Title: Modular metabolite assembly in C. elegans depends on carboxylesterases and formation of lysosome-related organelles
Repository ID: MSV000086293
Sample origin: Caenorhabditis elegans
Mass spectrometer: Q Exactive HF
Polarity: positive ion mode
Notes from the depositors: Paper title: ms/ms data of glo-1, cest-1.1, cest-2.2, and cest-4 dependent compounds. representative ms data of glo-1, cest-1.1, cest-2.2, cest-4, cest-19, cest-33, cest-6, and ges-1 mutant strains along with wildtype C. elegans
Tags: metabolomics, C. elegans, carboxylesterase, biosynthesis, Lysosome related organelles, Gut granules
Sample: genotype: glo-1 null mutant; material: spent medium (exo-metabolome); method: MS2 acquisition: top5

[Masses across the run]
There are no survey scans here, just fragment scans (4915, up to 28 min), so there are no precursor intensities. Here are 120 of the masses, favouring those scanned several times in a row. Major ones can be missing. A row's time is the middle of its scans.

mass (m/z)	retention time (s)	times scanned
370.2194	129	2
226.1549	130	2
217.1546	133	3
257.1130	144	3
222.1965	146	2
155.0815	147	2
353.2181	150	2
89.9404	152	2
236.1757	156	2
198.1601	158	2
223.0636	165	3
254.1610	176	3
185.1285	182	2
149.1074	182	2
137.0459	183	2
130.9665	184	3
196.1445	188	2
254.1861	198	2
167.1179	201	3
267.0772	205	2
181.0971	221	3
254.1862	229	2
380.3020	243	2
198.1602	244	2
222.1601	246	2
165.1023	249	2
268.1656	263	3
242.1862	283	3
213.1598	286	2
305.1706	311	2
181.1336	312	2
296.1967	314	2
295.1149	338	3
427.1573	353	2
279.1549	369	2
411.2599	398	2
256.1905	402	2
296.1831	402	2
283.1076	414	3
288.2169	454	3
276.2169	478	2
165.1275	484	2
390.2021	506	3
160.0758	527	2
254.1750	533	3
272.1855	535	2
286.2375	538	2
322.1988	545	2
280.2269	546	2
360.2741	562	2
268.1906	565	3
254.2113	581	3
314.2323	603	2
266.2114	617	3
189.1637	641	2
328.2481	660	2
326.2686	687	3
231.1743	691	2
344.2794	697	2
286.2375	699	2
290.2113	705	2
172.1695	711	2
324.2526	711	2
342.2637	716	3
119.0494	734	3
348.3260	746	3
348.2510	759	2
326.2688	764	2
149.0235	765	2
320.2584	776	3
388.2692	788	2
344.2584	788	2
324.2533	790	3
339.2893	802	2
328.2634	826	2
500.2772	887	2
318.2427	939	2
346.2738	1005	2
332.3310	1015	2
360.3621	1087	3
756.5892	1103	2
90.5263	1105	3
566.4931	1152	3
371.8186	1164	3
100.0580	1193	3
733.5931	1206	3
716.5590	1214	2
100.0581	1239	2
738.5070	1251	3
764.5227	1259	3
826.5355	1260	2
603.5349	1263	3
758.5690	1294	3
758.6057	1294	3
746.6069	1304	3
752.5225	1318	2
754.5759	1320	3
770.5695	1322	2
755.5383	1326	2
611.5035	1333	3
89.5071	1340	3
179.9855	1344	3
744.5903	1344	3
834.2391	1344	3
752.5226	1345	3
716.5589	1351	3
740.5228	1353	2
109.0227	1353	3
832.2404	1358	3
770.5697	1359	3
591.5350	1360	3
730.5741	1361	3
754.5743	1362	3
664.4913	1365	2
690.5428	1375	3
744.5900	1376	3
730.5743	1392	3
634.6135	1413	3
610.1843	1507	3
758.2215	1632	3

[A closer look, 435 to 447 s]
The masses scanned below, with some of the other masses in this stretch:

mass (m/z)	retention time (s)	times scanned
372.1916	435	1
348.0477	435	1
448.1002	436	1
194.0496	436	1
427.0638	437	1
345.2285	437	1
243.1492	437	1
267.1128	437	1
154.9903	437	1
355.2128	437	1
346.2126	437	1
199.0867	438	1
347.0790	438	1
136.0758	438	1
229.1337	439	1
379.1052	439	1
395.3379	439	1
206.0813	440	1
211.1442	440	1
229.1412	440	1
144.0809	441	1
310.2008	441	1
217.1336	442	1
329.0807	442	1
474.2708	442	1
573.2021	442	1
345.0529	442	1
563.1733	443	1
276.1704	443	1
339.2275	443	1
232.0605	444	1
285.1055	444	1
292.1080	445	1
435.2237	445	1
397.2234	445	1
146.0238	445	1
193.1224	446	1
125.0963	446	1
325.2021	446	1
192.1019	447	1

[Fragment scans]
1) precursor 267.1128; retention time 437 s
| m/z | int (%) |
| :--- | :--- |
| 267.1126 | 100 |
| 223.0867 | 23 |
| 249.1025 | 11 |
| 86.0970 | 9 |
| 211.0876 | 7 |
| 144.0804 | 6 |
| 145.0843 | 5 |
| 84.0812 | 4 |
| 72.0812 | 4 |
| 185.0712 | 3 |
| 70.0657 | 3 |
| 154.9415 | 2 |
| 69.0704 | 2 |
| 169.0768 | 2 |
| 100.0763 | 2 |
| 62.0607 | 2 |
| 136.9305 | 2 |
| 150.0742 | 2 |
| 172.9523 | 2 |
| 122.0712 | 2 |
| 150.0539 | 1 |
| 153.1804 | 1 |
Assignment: Best ion formula, uncertain: C16H15N2O2+.
Assigned peaks: 62.0607 C2H8NO+ | 69.0704 C5H9+ loss of C11H6N2O2 | 70.0657 C4H8N+ loss of C12H7NO2 | 144.0804 C10H10N+ loss of C6H5NO2 | 169.0768 C11H9N2+ loss of C5H6O2 | 185.0712 C11H9N2O+ loss of C5H6O | 211.0876 C13H11N2O+ loss of C3H4O | 223.0867 C14H11N2O+ loss of C2H4O | 249.1025 C16H13N2O+ loss of H2O | 267.1126 C16H15N2O2+ (precursor)

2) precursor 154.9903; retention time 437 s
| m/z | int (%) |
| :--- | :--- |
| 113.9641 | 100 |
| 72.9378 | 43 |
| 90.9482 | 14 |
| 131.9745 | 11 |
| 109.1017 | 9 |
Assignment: Likely inorganic or metal-containing ion.

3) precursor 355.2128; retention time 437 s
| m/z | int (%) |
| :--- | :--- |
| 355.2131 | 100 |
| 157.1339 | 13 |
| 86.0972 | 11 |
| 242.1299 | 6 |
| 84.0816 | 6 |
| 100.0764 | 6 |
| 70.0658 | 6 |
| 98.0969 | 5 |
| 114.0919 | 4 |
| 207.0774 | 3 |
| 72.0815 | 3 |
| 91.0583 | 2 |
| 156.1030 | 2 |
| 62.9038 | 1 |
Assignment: Best ion formula, uncertain: C20H27N4O2+.
Assigned peaks: 70.0658 C4H8N+ | 72.0815 C4H10N+ | 84.0816 C5H10N+ | 86.0972 C5H12N+ | 98.0969 C6H12N+ | 100.0764 C5H10NO+ | 114.0919 C6H12NO+ | 156.1030 C8H14NO2+ loss of C12H13N3 | 157.1339 C8H17N2O+ loss of C12H10N2O | 242.1299 C14H16N3O+ loss of C6H11NO | 355.2131 C20H27N4O2+ (precursor)

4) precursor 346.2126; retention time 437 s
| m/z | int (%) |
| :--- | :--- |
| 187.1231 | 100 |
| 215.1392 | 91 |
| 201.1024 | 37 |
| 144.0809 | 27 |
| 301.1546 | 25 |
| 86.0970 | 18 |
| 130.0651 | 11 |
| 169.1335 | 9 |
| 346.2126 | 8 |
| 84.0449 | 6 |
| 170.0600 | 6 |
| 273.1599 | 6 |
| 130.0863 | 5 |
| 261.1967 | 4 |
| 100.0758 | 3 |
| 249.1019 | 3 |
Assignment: Ion C19H28N3O3+, likely [M+H]+ of C19H27N3O3; structure open.
Possible structures for C19H27N3O3 [M+H]+ (probability): CC(C)CC(NC(=O)C(Cc1c[nH]c2ccccc12)N(C)C)C(=O)O (in silico): 6% | CCC(C)C(NC(=O)C(Cc1c[nH]c2ccccc12)N(C)C)C(=O)O (in silico): 4% | other: 90%
Assigned peaks: 84.0449 C4H6NO+ | 86.0970 C5H12N+ | 130.0651 C9H8N+ | 130.0863 C6H12NO2+ | 144.0809 C10H10N+ | 169.1335 C9H17N2O+ loss of C10H11NO2 | 170.0600 C11H8NO+ loss of C8H20N2O2 | 187.1231 C12H15N2+ loss of C7H13NO3 | 201.1024 C12H13N2O+ loss of C7H15NO2 | 215.1392 C10H19N2O3+ loss of C9H9N | 261.1967 C16H25N2O+ loss of C3H3NO2 | 346.2126 C19H28N3O3+ (precursor)

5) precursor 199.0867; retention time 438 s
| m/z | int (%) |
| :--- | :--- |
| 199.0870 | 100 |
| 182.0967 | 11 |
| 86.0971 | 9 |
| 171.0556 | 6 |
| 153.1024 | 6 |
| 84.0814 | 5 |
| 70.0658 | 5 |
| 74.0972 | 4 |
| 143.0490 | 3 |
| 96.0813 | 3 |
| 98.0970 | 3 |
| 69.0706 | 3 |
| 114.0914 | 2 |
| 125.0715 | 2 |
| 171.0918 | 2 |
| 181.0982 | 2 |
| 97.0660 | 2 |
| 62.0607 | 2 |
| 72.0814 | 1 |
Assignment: Ion formula C12H11N2O+; adduct and structure open. This ion alone may not settle the call.

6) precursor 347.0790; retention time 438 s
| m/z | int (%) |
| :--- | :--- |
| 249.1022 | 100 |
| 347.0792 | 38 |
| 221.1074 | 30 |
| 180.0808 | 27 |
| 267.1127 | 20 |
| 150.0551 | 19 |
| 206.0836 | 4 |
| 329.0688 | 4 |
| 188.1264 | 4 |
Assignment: Precursor loses HPO3 to 267.1127, H3PO4 to 249.1022. Low-mass fragments fit 150.0551 C8H8NO2+.

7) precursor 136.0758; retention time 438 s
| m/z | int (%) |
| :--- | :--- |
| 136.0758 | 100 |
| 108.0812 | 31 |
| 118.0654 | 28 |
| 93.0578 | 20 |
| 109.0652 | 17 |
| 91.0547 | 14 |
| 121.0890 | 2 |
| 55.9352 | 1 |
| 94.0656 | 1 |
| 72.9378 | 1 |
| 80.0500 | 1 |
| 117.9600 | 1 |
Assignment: Ion formula C8H10NO+; adduct and structure open.
Assigned peaks: 80.0500 C5H6N+ loss of C3H4O | 91.0547 C7H7+ loss of CH3NO | 93.0578 C6H7N+• | 94.0656 C6H8N+ loss of C2H2O | 108.0812 C7H10N+ loss of CO | 109.0652 C7H9O+ loss of HCN | 118.0654 C8H8N+ loss of H2O | 136.0758 C8H10NO+ (precursor)

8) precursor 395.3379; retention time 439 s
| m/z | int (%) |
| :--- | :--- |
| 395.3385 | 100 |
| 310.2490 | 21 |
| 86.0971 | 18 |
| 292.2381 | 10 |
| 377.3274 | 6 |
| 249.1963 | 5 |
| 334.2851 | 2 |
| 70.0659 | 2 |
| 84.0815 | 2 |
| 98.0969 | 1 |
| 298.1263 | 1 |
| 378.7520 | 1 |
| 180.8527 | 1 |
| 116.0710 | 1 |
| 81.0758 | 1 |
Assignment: Ion C22H43N4O2+, likely [M+H]+ of C22H42N4O2; structure open.

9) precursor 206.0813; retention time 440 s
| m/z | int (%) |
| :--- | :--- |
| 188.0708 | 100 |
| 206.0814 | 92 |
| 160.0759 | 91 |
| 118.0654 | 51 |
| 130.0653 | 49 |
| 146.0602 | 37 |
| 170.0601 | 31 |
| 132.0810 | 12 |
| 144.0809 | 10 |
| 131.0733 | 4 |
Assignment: [M+H]+ of C11H11NO3; probably Indolelactic acid, O=C(O)C(O)Cc1c[nH]c2ccccc12 or a near isomer.
Possible structures for C11H11NO3 [M+H]+ (probability): Indolelactic acid, O=C(O)C(O)Cc1c[nH]c2ccccc12: 45% | other: 55%
Assigned peaks: 118.0654 C8H8N+ loss of C3H4O3 | 130.0653 C9H8N+ loss of C2H4O3 | 132.0810 C9H10N+ loss of C2H2O3 | 144.0809 C10H10N+ loss of CH2O3 | 146.0602 C9H8NO+ loss of C2H4O2 | 160.0759 C10H10NO+ loss of CH2O2 | 170.0601 C11H8NO+ loss of 2 H2O | 188.0708 C11H10NO2+ loss of H2O | 206.0814 C11H12NO3+ (precursor)

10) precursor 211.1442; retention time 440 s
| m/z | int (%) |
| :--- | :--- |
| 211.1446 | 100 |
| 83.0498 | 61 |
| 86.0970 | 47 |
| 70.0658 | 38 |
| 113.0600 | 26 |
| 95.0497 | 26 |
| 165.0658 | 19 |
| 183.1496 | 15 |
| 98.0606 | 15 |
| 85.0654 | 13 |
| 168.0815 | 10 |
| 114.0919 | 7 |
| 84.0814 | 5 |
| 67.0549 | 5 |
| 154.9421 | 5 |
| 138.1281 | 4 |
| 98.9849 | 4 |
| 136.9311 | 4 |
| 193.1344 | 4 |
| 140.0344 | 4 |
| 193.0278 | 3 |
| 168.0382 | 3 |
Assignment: Ion formula C11H19N2O2+; adduct and structure open.
Assigned peaks: 67.0549 C5H7+ loss of C6H12N2O2 | 70.0658 C4H8N+ loss of C7H11NO2 | 83.0498 C5H7O+ loss of C6H12N2O | 84.0814 C5H10N+ loss of C6H9NO2 | 85.0654 C5H9O+ loss of C6H10N2O | 86.0970 C5H12N+ loss of C6H7NO2 | 95.0497 C6H7O+ loss of C5H12N2O | 98.0606 C5H8NO+ loss of C6H11NO | 113.0600 C6H9O2+ loss of C5H10N2 | 114.0919 C6H12NO+ loss of C5H7NO | 138.1281 C9H16N+ loss of C2H3NO2 | 183.1496 C10H19N2O+ loss of CO | 193.1344 C11H17N2O+ loss of H2O | 211.1446 C11H19N2O2+ (precursor)

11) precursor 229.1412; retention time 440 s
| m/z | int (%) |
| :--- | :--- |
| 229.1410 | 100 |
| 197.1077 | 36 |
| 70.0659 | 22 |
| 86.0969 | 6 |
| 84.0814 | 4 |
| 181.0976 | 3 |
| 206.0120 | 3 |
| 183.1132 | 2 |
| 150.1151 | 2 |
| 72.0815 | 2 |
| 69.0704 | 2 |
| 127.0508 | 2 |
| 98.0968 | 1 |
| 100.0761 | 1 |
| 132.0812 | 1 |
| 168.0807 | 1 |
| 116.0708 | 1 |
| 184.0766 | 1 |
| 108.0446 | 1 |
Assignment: Low-mass fragments fit 86.0969 C5H12N+, 84.0814 C5H10N+, 72.0815 C4H10N+, 70.0659 C4H8N+.

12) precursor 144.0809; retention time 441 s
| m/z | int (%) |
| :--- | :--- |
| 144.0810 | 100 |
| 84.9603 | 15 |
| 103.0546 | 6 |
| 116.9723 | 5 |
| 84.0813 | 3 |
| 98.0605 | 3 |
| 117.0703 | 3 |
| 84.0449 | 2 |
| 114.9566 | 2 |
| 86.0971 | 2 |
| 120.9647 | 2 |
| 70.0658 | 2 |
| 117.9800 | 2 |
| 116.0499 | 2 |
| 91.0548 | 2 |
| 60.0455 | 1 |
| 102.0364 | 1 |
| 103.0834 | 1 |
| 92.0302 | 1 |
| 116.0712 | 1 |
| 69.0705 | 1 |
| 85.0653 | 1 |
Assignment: Best ion formula, uncertain: C10H10N+. May be an in-source fragment.

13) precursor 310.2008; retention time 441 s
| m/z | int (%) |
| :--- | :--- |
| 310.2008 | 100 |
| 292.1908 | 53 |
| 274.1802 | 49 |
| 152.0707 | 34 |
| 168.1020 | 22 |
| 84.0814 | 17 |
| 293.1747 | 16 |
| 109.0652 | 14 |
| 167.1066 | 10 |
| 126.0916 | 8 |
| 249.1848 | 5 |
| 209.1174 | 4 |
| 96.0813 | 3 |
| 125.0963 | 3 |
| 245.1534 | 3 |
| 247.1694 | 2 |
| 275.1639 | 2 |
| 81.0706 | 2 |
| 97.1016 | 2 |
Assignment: Ion formula C17H28NO4+; adduct and structure open.

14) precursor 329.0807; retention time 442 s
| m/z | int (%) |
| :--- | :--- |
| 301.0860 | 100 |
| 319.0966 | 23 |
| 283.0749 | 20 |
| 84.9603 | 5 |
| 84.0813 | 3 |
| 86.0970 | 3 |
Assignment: Best ion formula, uncertain: C21H13O4+.

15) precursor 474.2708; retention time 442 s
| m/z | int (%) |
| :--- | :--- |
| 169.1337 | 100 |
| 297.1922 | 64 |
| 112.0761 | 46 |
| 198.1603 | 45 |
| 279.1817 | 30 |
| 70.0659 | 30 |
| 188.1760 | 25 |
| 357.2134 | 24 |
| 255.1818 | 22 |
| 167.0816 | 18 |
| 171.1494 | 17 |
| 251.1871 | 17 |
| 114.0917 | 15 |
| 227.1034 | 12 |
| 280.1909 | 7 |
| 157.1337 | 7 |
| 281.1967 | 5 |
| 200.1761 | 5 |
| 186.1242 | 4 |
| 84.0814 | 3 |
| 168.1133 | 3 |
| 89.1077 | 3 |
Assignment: Best ion formula, uncertain: C24H36N5O5+.
Assigned peaks: 70.0659 C4H8N+ | 112.0761 C6H10NO+ | 114.0917 C6H12NO+ | 157.1337 C8H17N2O+ | 167.0816 C8H11N2O2+ | 169.1337 C9H17N2O+ | 171.1494 C9H19N2O+ | 188.1760 C9H22N3O+ | 198.1603 C10H20N3O+ | 200.1761 C10H22N3O+ | 227.1034 C10H15N2O4+ | 255.1818 C12H23N4O2+

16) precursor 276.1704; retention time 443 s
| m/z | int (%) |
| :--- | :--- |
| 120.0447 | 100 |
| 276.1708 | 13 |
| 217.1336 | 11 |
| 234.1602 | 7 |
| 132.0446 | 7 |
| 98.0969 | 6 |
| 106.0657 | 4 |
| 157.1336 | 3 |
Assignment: Best ion formula, uncertain: C15H22N3O2+.
Assigned peaks: 98.0969 C6H12N+ loss of C9H10N2O2 | 120.0447 C7H6NO+ loss of C8H16N2O | 132.0446 C8H6NO+ loss of C7H16N2O | 217.1336 C13H17N2O+ loss of C2H5NO | 234.1602 C13H20N3O+ loss of C2H2O | 276.1708 C15H22N3O2+ (precursor)

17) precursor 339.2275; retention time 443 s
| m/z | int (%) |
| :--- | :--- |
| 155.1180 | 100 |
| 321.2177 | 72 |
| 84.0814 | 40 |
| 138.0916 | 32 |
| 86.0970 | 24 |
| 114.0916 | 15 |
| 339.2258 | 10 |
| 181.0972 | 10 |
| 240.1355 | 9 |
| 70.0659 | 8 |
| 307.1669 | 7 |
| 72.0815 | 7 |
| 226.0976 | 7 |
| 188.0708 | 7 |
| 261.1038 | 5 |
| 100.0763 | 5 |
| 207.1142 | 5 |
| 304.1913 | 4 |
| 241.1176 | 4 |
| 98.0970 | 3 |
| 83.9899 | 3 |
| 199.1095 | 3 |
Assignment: Ion formula C18H31N2O4+; adduct and structure open.
Assigned peaks: 70.0659 C4H8N+ | 72.0815 C4H10N+ | 84.0814 C5H10N+ | 86.0970 C5H12N+ | 100.0763 C5H10NO+ | 114.0916 C6H12NO+ | 138.0916 C8H12NO+ | 155.1180 C8H15N2O+ loss of C10H16O3 | 181.0972 C9H13N2O2+ loss of C9H18O2 | 207.1142 C11H15N2O2+ loss of C7H16O2 | 304.1913 C18H26NO3+ loss of H2O + NH3 | 321.2177 C18H29N2O3+ loss of H2O | 339.2258 C18H31N2O4+ (precursor)

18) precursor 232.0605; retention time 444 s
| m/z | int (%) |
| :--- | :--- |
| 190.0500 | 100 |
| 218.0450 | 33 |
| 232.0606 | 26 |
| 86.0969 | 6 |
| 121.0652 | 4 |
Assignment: Best ion formula, uncertain: C12H10NO4+.
Assigned peaks: 190.0500 C10H8NO3+ loss of C2H2O | 218.0450 C11H8NO4+ loss of CH2 | 232.0606 C12H10NO4+ (precursor)

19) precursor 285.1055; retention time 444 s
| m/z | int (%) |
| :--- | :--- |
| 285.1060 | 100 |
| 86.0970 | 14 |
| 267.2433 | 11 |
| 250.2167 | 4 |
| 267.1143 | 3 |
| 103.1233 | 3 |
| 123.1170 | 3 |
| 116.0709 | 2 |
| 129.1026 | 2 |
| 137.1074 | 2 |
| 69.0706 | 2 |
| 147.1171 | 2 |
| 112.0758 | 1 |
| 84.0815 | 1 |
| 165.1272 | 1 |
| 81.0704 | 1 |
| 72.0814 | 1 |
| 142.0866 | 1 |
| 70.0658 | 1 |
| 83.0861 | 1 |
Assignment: Best ion formula, uncertain: C10H18N2NaO6+. This ion alone may not settle the call.
Assigned peaks: 69.0706 C5H9+ | 70.0658 C4H8N+ | 72.0814 C4H10N+ | 81.0704 C6H9+ | 83.0861 C6H11+ | 84.0815 C5H10N+ | 86.0970 C5H12N+ loss of C5H6NNaO6 | 103.1233 C5H15N2+ loss of C5H3NaO6 | 112.0758 C6H10NO+ loss of C4H8NNaO5 | 116.0709 C5H10NO2+ loss of C5H8NNaO4 | 123.1170 C9H15+ loss of CH3N2NaO6 | 129.1026 C6H13N2O+ loss of C4H5NaO5 | 137.1074 C8H13N2+ loss of C2H5NaO6 | 142.0866 C7H12NO2+ loss of C3H6NNaO4 | 285.1060 C10H18N2NaO6+ (precursor)

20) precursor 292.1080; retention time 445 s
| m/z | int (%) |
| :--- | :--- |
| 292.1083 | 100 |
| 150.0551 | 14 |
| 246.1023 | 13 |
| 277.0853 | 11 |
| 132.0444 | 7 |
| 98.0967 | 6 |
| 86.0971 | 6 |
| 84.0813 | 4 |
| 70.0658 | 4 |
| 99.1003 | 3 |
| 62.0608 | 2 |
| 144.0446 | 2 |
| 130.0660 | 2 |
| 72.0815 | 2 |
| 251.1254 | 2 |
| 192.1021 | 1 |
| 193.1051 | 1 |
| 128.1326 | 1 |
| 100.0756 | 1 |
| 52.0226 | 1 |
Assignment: Ion C17H14N3O2+, likely [M+H]+ of C17H13N3O2; structure open.

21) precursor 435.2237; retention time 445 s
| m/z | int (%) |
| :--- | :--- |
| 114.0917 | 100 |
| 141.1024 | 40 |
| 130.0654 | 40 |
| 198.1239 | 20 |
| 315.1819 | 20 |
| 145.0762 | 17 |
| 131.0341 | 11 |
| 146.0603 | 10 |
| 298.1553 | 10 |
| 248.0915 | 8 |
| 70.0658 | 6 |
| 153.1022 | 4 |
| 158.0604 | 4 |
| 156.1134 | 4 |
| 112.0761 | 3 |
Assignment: Low-mass fragments fit 146.0603 C9H8NO+, 145.0762 C9H9N2+, 141.1024 C7H13N2O+, 130.0654 C9H8N+, 114.0917 C6H12NO+, 70.0658 C4H8N+. Ranked ion formulas (unconfirmed): C21H31N4O6+ 0.21.

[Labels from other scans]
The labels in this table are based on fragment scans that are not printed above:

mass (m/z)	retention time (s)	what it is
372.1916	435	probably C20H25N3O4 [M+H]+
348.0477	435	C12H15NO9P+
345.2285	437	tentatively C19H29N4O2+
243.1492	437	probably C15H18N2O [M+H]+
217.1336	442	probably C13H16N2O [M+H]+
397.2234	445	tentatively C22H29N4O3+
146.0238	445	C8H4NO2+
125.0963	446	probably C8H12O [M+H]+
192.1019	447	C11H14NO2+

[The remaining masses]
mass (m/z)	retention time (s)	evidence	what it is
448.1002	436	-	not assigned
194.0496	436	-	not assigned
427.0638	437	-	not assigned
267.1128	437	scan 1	tentatively C16H15N2O2+
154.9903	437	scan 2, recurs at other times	probably an inorganic or metal-containing ion (perhaps background, or a peak's tail)
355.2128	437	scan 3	tentatively C20H27N4O2+
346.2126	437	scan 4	probably C19H27N3O3 [M+H]+
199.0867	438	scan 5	probably C12H11N2O+
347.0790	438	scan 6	not assigned
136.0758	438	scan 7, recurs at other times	C8H10NO+ (perhaps background, or a peak's tail)
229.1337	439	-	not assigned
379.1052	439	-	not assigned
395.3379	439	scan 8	probably C22H42N4O2 [M+H]+
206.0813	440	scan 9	likely Indolelactic acid or an isomer, C11H11NO3 [M+H]+
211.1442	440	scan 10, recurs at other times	C11H19N2O2+ (perhaps background, or a peak's tail)
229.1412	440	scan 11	not assigned
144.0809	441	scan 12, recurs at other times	tentatively C10H10N+ (perhaps background, or a peak's tail)
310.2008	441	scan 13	probably C17H28NO4+
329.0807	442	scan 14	tentatively C21H13O4+
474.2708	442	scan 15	tentatively C24H36N5O5+
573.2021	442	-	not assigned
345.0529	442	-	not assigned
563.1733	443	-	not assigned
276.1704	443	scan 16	tentatively C15H22N3O2+
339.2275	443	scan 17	C18H31N2O4+
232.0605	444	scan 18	tentatively C12H10NO4+
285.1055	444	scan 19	tentatively C10H18N2NaO6+
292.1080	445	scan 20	probably C17H13N3O2 [M+H]+
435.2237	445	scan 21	not assigned
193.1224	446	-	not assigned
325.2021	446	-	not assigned